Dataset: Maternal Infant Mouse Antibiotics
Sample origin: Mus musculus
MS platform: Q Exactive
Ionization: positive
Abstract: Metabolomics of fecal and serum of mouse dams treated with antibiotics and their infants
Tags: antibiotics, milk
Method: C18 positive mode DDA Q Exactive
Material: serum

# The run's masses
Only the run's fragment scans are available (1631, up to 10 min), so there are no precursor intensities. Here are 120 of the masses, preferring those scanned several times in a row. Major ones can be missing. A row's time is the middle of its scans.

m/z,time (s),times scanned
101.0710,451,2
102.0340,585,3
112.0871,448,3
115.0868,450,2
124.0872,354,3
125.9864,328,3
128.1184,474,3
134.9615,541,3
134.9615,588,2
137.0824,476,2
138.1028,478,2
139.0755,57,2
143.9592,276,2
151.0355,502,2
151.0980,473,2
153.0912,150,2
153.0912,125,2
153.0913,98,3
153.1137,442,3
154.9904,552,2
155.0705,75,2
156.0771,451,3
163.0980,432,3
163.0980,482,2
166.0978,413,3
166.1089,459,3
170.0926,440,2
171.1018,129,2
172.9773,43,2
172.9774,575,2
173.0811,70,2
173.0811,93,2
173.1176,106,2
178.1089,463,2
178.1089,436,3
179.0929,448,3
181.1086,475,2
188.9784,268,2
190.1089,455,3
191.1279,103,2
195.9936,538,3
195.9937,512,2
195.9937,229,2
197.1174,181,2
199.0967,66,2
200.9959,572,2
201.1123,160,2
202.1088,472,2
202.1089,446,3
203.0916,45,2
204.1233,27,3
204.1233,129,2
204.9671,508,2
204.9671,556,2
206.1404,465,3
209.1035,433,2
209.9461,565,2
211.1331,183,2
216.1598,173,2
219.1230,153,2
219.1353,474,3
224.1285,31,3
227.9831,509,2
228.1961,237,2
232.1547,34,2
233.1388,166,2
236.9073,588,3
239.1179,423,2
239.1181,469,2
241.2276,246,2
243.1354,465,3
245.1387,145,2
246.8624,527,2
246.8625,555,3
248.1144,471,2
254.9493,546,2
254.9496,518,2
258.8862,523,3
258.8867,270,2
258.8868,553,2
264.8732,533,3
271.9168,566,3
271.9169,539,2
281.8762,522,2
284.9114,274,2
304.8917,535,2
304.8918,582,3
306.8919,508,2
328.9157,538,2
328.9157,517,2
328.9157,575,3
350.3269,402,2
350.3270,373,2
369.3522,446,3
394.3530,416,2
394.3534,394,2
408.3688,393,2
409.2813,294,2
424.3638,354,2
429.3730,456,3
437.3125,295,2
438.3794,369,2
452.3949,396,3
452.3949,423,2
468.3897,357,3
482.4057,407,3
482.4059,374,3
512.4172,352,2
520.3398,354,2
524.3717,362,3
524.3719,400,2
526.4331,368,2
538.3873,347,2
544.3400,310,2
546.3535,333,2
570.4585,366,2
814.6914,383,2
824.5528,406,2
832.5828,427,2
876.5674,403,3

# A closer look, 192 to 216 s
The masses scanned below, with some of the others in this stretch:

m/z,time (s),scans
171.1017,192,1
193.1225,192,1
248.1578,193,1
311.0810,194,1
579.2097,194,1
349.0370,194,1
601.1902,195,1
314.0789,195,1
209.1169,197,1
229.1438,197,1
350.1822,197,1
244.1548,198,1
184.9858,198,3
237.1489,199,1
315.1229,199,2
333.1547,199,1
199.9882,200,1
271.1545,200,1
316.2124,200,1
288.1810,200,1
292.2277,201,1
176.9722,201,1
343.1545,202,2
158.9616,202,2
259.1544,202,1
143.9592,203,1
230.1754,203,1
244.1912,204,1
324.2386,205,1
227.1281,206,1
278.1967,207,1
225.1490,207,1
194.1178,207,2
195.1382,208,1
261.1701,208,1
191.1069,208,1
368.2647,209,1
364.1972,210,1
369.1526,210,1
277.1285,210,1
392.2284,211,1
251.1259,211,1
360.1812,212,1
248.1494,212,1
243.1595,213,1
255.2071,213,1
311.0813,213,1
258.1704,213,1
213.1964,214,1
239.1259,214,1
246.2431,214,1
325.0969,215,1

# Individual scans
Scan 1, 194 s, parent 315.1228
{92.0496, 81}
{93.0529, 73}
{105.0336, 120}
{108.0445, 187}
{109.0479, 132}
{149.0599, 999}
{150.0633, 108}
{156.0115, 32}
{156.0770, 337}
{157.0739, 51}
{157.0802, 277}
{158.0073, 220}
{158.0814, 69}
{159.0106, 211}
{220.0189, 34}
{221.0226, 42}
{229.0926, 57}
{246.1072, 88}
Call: C18H19O5+; most likely C18H18O5 as [M+H]+. No structure assigned.

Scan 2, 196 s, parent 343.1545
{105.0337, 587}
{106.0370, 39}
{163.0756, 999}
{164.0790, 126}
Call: [M+H]+ of C20H22O5; a weak lead is Di(propylene glycol) dibenzoate, CC(COCC(C)OC(=O)c1ccccc1)OC(=O)c1ccccc1 or something close to it. A better scan would help confirm this.
Ranked candidates for C20H22O5 [M+H]+:
- Di(propylene glycol) dibenzoate, CC(COCC(C)OC(=O)c1ccccc1)OC(=O)c1ccccc1 0.39
- 2-(2-benzoyloxypropoxy)propyl benzoate, CC(COC(=O)c1ccccc1)OCC(C)OC(=O)c1ccccc1 0.20
- 3-(3-benzoyloxypropoxy)propyl benzoate, O=C(OCCCOCCCOC(=O)c1ccccc1)c1ccccc1 0.09
- not listed 0.32
Peaks:
- m/z 105.0337 C7H5O+
- m/z 163.0756 C10H11O2+

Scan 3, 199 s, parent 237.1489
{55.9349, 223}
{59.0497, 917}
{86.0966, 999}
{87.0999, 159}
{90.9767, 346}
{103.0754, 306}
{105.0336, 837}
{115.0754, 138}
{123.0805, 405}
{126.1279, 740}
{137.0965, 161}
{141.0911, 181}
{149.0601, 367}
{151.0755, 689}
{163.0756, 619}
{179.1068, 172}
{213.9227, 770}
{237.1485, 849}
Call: Fragments with one fitting formula: 141.0911 C8H13O2+, 137.0965 C9H13O+, 126.1279 C8H16N+, 123.0805 C8H11O+, 115.0754 C6H11O2+, 103.0754 C5H11O2+, 86.0966 C5H12N+, 59.0497 C3H7O+. Often a marker: 86.0966 (leucine or isoleucine immonium); isomers are possible. No confident formula. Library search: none.

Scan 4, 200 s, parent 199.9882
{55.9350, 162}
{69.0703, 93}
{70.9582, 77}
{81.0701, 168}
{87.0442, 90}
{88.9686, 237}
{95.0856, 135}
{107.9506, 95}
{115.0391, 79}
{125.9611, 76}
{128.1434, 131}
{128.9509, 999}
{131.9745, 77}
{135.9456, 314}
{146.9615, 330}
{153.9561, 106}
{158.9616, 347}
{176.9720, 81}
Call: Likely inorganic or metal-containing ion.

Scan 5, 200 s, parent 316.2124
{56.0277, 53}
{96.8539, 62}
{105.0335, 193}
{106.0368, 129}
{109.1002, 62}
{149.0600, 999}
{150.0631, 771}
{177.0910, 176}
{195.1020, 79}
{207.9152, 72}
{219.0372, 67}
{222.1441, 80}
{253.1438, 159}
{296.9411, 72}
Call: Tentative composition C16H30NO5+.
Peaks:
- m/z 105.0335 C7H5O+
- m/z 149.0600 C9H9O2+
- m/z 253.1438 C14H21O4+

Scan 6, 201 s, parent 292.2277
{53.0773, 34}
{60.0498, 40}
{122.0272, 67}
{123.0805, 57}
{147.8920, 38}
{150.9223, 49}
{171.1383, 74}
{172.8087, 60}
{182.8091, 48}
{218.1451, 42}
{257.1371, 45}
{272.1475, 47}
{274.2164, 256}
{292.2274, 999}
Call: The ion is C18H30NO2+.

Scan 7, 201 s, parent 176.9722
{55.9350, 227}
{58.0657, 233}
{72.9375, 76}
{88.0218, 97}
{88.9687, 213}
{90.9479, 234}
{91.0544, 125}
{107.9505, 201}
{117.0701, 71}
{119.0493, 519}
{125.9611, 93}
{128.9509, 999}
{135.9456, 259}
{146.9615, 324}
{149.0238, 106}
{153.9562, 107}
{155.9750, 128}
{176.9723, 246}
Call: Likely inorganic or metal-containing ion.

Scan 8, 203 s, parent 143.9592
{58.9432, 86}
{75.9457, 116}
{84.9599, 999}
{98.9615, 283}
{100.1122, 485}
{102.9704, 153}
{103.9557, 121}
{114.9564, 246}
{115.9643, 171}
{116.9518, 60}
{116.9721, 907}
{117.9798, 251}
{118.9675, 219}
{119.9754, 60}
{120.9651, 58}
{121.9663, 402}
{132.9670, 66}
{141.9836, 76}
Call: Likely inorganic or metal-containing ion.

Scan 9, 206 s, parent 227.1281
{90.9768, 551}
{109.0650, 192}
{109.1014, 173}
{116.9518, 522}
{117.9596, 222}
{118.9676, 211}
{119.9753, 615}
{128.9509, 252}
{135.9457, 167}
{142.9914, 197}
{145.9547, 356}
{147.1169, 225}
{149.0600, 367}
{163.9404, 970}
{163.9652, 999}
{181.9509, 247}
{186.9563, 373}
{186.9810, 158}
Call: The ion is C12H19O4+. A better scan would help confirm this. Some main peaks are unassigned, so the spectrum may be mixed.

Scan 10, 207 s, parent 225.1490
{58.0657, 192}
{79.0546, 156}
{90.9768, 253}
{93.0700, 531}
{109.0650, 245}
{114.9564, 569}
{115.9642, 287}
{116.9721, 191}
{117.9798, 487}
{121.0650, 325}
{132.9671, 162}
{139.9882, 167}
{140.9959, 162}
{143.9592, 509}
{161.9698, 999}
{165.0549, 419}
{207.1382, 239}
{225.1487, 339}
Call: The ion is C13H21O3+. A better scan would help confirm this. Some main peaks are unassigned, so the spectrum may be mixed.

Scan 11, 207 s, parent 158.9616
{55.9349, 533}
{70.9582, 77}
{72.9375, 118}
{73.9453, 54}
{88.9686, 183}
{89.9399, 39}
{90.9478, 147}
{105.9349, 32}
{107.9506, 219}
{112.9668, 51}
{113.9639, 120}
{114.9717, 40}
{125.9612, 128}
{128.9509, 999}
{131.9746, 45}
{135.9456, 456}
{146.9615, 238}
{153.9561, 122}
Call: Likely salt cluster ion.

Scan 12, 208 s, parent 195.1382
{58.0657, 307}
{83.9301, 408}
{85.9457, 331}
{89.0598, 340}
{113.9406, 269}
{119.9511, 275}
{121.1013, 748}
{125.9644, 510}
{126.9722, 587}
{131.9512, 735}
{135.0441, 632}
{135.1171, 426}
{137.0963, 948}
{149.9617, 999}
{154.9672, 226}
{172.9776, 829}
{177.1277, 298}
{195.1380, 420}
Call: C12H19O2+; most likely C12H18O2 as [M+H]+. No structure assigned. Some main peaks are unassigned, so the spectrum may be mixed.

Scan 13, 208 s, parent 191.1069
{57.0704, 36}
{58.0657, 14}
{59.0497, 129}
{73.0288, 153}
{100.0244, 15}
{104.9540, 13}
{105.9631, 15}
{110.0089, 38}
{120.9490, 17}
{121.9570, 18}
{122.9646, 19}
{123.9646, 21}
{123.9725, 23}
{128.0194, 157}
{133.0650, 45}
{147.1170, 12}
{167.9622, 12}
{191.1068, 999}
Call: Tentative composition C12H15O2+.
Peaks:
- m/z 57.0704 C4H9+
- m/z 59.0497 C3H7O+
- m/z 73.0288 C3H5O2+
- m/z 133.0650 C9H9O+
- m/z 147.1170 C11H15+
- m/z 191.1068 precursor

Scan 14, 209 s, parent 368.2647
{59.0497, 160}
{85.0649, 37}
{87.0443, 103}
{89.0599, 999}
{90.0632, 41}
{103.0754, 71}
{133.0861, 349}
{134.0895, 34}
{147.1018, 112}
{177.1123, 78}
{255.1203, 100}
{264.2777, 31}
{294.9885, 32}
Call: C17H38NO7+; most likely C17H34O7 as [M+NH4]+. No structure assigned.
Peaks:
- m/z 59.0497 C3H7O+
- m/z 87.0443 C4H7O2+
- m/z 89.0599 C4H9O2+
- m/z 103.0754 C5H11O2+
- m/z 133.0861 C6H13O3+
- m/z 147.1018 C7H15O3+
- m/z 177.1123 C8H17O4+

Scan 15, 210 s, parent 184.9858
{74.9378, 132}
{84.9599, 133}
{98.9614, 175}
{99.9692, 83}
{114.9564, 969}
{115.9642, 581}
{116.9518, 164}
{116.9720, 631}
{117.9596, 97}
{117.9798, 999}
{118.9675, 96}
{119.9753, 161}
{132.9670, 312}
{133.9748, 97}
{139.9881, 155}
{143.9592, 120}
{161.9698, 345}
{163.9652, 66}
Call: Likely inorganic or metal-containing ion.

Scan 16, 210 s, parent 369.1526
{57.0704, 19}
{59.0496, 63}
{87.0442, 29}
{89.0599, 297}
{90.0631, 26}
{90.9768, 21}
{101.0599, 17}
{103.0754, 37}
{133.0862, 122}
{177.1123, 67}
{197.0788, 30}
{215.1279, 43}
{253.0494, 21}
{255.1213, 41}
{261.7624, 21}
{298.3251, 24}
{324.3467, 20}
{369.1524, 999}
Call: Tentative composition C16H26NaO8+.
Ranked candidates for C16H26O8 [M+Na]+:
- 5-[6-(4-carboxybutanoyloxy)hexoxy]-5-oxopentanoic acid, O=C(O)CCCC(=O)OCCCCCCOC(=O)CCCC(=O)O 0.24
- CC(C)C(=O)OCC(COC(=O)C(C)C)OC(=O)CCCC(=O)O 0.04
- not listed 0.72
Peaks:
- m/z 57.0704 C4H9+
- m/z 59.0496 C3H7O+
- m/z 87.0442 C4H7O2+
- m/z 89.0599 C4H9O2+
- m/z 101.0599 C5H9O2+
- m/z 103.0754 C5H11O2+
- m/z 133.0862 C6H13O3+
- m/z 177.1123 C8H17O4+
- m/z 197.0788 C8H14NaO4+
- m/z 215.1279 C11H19O4+
- m/z 255.1213 C11H20NaO5+
- m/z 369.1524 precursor

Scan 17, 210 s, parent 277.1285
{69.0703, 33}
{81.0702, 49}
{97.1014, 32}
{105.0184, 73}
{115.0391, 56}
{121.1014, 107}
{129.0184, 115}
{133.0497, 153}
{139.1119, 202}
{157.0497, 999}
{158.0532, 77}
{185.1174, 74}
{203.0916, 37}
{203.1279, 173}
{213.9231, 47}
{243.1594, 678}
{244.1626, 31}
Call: [M+H]+ of C12H20O7; best candidate, uncertain: Triethyl citrate, CCOC(=O)CC(O)(CC(=O)OCC)C(=O)OCC.
Ranked candidates for C12H20O7 [M+H]+:
- Triethyl citrate, CCOC(=O)CC(O)(CC(=O)OCC)C(=O)OCC 0.59
- CCOC(=O)C1OC(C)(OCC)OC1C(=O)OCC 0.05
- not listed 0.36
Peaks:
- m/z 81.0702 C6H9+
- m/z 105.0184 C3H5O4+
- m/z 115.0391 C5H7O3+
- m/z 121.1014 C9H13+
- m/z 129.0184 C5H5O4+
- m/z 133.0497 C5H9O4+
- m/z 139.1119 C9H15O+
- m/z 157.0497 C7H9O4+
- m/z 185.1174 C10H17O3+
- m/z 203.1279 C10H19O4+

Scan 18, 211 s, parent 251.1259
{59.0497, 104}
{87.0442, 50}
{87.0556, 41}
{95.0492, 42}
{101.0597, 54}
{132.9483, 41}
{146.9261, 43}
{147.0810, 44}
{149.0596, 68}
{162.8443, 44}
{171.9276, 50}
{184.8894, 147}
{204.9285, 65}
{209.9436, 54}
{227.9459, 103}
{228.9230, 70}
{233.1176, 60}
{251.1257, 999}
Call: Tentative composition C12H20NaO4+. A better scan would help confirm this.

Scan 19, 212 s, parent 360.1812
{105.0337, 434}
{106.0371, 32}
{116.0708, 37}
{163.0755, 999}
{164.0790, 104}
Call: [M+NH4]+ of C20H22O5; best candidate, uncertain: Di(propylene glycol) dibenzoate, CC(COCC(C)OC(=O)c1ccccc1)OC(=O)c1ccccc1.
Ranked candidates for C20H22O5 [M+NH4]+:
- Di(propylene glycol) dibenzoate, CC(COCC(C)OC(=O)c1ccccc1)OC(=O)c1ccccc1 0.63
- 2-(2-benzoyloxypropoxy)propyl benzoate, CC(COC(=O)c1ccccc1)OCC(C)OC(=O)c1ccccc1 0.14
- 2-(1-benzoyloxypropan-2-yloxy)propyl benzoate, CC(COC(=O)c1ccccc1)OC(C)COC(=O)c1ccccc1 0.06
- 3-(3-benzoyloxypropoxy)propyl benzoate, O=C(OCCCOCCCOC(=O)c1ccccc1)c1ccccc1 0.04
- not listed 0.13
Peaks:
- m/z 105.0337 C7H5O+
- m/z 163.0755 C10H11O2+

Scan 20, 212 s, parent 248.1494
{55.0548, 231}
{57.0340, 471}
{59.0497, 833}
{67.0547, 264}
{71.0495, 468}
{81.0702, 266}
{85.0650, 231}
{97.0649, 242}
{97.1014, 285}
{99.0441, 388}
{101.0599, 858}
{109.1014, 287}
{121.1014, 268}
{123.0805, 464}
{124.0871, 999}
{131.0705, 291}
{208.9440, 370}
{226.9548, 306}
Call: C11H22NO5+; most likely C11H18O5 as [M+NH4]+. No structure assigned.
Peaks:
- m/z 55.0548 C4H7+
- m/z 57.0340 C3H5O+
- m/z 59.0497 C3H7O+
- m/z 67.0547 C5H7+
- m/z 71.0495 C4H7O+
- m/z 81.0702 C6H9+
- m/z 85.0650 C5H9O+
- m/z 97.0649 C6H9O+
- m/z 97.1014 C7H13+
- m/z 99.0441 C5H7O2+
- m/z 101.0599 C5H9O2+
- m/z 109.1014 C8H13+
- m/z 121.1014 C9H13+
- m/z 123.0805 C8H11O+
- m/z 131.0705 C6H11O3+

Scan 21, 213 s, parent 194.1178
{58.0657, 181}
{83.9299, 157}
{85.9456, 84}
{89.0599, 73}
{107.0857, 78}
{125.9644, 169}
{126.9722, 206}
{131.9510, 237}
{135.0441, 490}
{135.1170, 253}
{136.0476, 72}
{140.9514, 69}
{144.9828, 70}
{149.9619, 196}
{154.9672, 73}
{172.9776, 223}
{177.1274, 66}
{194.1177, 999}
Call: Tentative composition C11H16NO2+.

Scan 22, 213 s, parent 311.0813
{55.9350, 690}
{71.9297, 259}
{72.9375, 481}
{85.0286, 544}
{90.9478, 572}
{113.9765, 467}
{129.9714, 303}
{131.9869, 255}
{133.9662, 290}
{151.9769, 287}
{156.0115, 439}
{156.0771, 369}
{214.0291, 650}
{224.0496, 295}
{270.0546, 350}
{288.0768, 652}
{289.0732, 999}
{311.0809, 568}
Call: Likely iron adduct ion: FeC13H21NO4+.

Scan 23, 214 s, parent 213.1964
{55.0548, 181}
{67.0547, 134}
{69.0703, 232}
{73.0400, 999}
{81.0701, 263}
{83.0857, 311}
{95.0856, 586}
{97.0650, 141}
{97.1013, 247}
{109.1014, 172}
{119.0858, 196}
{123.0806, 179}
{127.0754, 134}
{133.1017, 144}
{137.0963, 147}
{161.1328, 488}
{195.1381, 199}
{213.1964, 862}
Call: C12H25N2O+; most likely C12H24N2O as [M+H]+. No structure assigned.
Ranked candidates for C12H24N2O [M+H]+:
- C=CCCCCCCCCCNC(N)=O (in silico) 0.20
- not listed 0.80
Peaks:
- m/z 55.0548 C4H7+
- m/z 67.0547 C5H7+
- m/z 69.0703 C5H9+
- m/z 73.0400 C2H5N2O+
- m/z 81.0701 C6H9+
- m/z 83.0857 C6H11+
- m/z 95.0856 C7H11+
- m/z 97.0650 C6H9O+
- m/z 97.1013 C7H13+
- m/z 109.1014 C8H13+
- m/z 213.1964 precursor

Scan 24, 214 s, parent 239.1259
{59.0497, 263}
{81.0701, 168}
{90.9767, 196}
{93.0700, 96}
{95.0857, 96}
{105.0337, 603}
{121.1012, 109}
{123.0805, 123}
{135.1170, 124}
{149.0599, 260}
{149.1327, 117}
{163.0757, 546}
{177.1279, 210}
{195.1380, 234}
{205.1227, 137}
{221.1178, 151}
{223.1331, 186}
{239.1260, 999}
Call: Tentative composition C11H20NaO4+. The call may need more than this one scan.
Peaks:
- m/z 59.0497 C3H7O+
- m/z 81.0701 C6H9+
- m/z 93.0700 C7H9+
- m/z 95.0857 C7H11+
- m/z 105.0337 C7H5O+
- m/z 121.1012 C9H13+
- m/z 123.0805 C8H11O+
- m/z 135.1170 C10H15+
- m/z 239.1260 precursor

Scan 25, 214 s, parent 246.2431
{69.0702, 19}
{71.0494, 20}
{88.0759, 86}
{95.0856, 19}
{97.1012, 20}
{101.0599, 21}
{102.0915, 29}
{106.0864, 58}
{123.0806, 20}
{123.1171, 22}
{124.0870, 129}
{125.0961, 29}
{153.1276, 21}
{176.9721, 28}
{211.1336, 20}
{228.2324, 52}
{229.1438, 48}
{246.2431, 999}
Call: Tentative composition C14H32NO2+. A better scan would help confirm this.
Ranked candidates for C14H28O2 [M+NH4]+:
- Myristic acid, CCCCCCCCCCCCCC(=O)O 0.26
- not listed 0.74
Peaks:
- m/z 69.0702 C5H9+
- m/z 71.0494 C4H7O+
- m/z 88.0759 C4H10NO+
- m/z 95.0856 C7H11+
- m/z 97.1012 C7H13+
- m/z 101.0599 C5H9O2+
- m/z 102.0915 C5H12NO+
- m/z 106.0864 C4H12NO2+
- m/z 123.1171 C9H15+
- m/z 125.0961 C8H13O+
- m/z 228.2324 C14H30NO+
- m/z 246.2431 precursor

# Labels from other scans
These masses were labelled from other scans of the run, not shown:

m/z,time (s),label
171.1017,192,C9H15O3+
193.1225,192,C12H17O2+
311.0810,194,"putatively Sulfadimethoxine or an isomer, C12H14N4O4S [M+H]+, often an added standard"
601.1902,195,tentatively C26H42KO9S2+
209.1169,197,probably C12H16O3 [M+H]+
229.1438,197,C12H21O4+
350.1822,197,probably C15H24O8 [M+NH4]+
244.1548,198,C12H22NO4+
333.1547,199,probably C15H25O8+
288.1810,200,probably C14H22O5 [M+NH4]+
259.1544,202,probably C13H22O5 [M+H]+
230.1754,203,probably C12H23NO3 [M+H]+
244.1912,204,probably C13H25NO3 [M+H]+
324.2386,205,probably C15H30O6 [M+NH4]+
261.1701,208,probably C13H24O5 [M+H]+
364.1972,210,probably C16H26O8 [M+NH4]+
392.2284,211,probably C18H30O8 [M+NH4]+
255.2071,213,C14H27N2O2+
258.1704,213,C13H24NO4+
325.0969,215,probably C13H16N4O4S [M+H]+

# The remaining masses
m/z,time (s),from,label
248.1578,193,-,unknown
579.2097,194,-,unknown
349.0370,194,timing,"probably [M+K]+ of the molecule that gives 311.0810 (putatively Sulfadimethoxine or an isomer), often an added standard"
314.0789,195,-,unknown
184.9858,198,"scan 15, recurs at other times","probably an inorganic or metal-containing ion (perhaps background, or a peak's tail)"
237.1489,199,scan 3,unknown
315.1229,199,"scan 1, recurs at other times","probably C18H18O5 [M+H]+ (perhaps background, or a peak's tail)"
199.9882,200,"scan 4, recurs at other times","probably an inorganic or metal-containing ion (perhaps background, or a peak's tail)"
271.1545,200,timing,probably [M+H]+ of the molecule that gives 288.1810 (C14H22O5)
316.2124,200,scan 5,tentatively C16H30NO5+
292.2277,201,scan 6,probably C18H30NO2+
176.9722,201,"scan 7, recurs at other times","probably an inorganic or metal-containing ion (perhaps background, or a peak's tail)"
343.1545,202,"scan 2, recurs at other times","tentatively Di(propylene glycol) dibenzoate or an isomer, C20H22O5 [M+H]+, usually a lab contaminant (perhaps background, or a peak's tail)"
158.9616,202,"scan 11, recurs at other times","probably a salt cluster ion (perhaps background, or a peak's tail)"
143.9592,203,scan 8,probably an inorganic or metal-containing ion
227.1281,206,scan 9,probably C12H19O4+ (the spectrum may be mixed)
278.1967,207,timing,probably [M+NH4]+ of the molecule that gives 261.1701 (C13H24O5)
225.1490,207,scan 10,probably C13H21O3+ (the spectrum may be mixed)
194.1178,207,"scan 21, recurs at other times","tentatively C11H16NO2+ (perhaps background, or a peak's tail)"
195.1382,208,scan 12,probably C12H18O2 [M+H]+ (the spectrum may be mixed)
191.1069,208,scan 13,tentatively C12H15O2+
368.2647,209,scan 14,probably C17H34O7 [M+NH4]+
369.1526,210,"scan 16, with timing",probably [M+Na]+ of the molecule that gives 364.1972 (C16H26O8)
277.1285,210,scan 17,"tentatively Triethyl citrate, C12H20O7 [M+H]+, usually a lab contaminant"
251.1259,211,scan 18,tentatively C12H20NaO4+
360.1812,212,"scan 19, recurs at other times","tentatively Di(propylene glycol) dibenzoate, C20H22O5 [M+NH4]+, usually a lab contaminant (perhaps background, or a peak's tail)"
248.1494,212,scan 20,probably C11H18O5 [M+NH4]+
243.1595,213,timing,probably [M+H-H2O]+ of the molecule that gives 261.1701 (C13H24O5)
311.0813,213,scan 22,probably an iron adduct ion
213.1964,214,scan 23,probably C12H24N2O [M+H]+
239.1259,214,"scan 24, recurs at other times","tentatively C11H20NaO4+ (perhaps background, or a peak's tail)"
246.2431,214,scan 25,tentatively C14H32NO2+

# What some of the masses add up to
- At 194 s, 2 masses probably come from one molecule, putatively Sulfadimethoxine or an isomer (C12H14N4O4S), often an added standard: 311.0810 [M+H]+ and 349.0370 [M+K]+.
- At 200 s, 2 masses probably come from one molecule, C14H22O5: 288.1810 [M+NH4]+ and 271.1545 [M+H]+.
- At 208 s, 3 masses probably come from one molecule, C13H24O5: 261.1701 [M+H]+, 278.1967 [M+NH4]+ and 243.1595 [M+H-H2O]+.
- At 210 s, 2 masses probably come from one molecule, C16H26O8: 364.1972 [M+NH4]+ and 369.1526 [M+Na]+.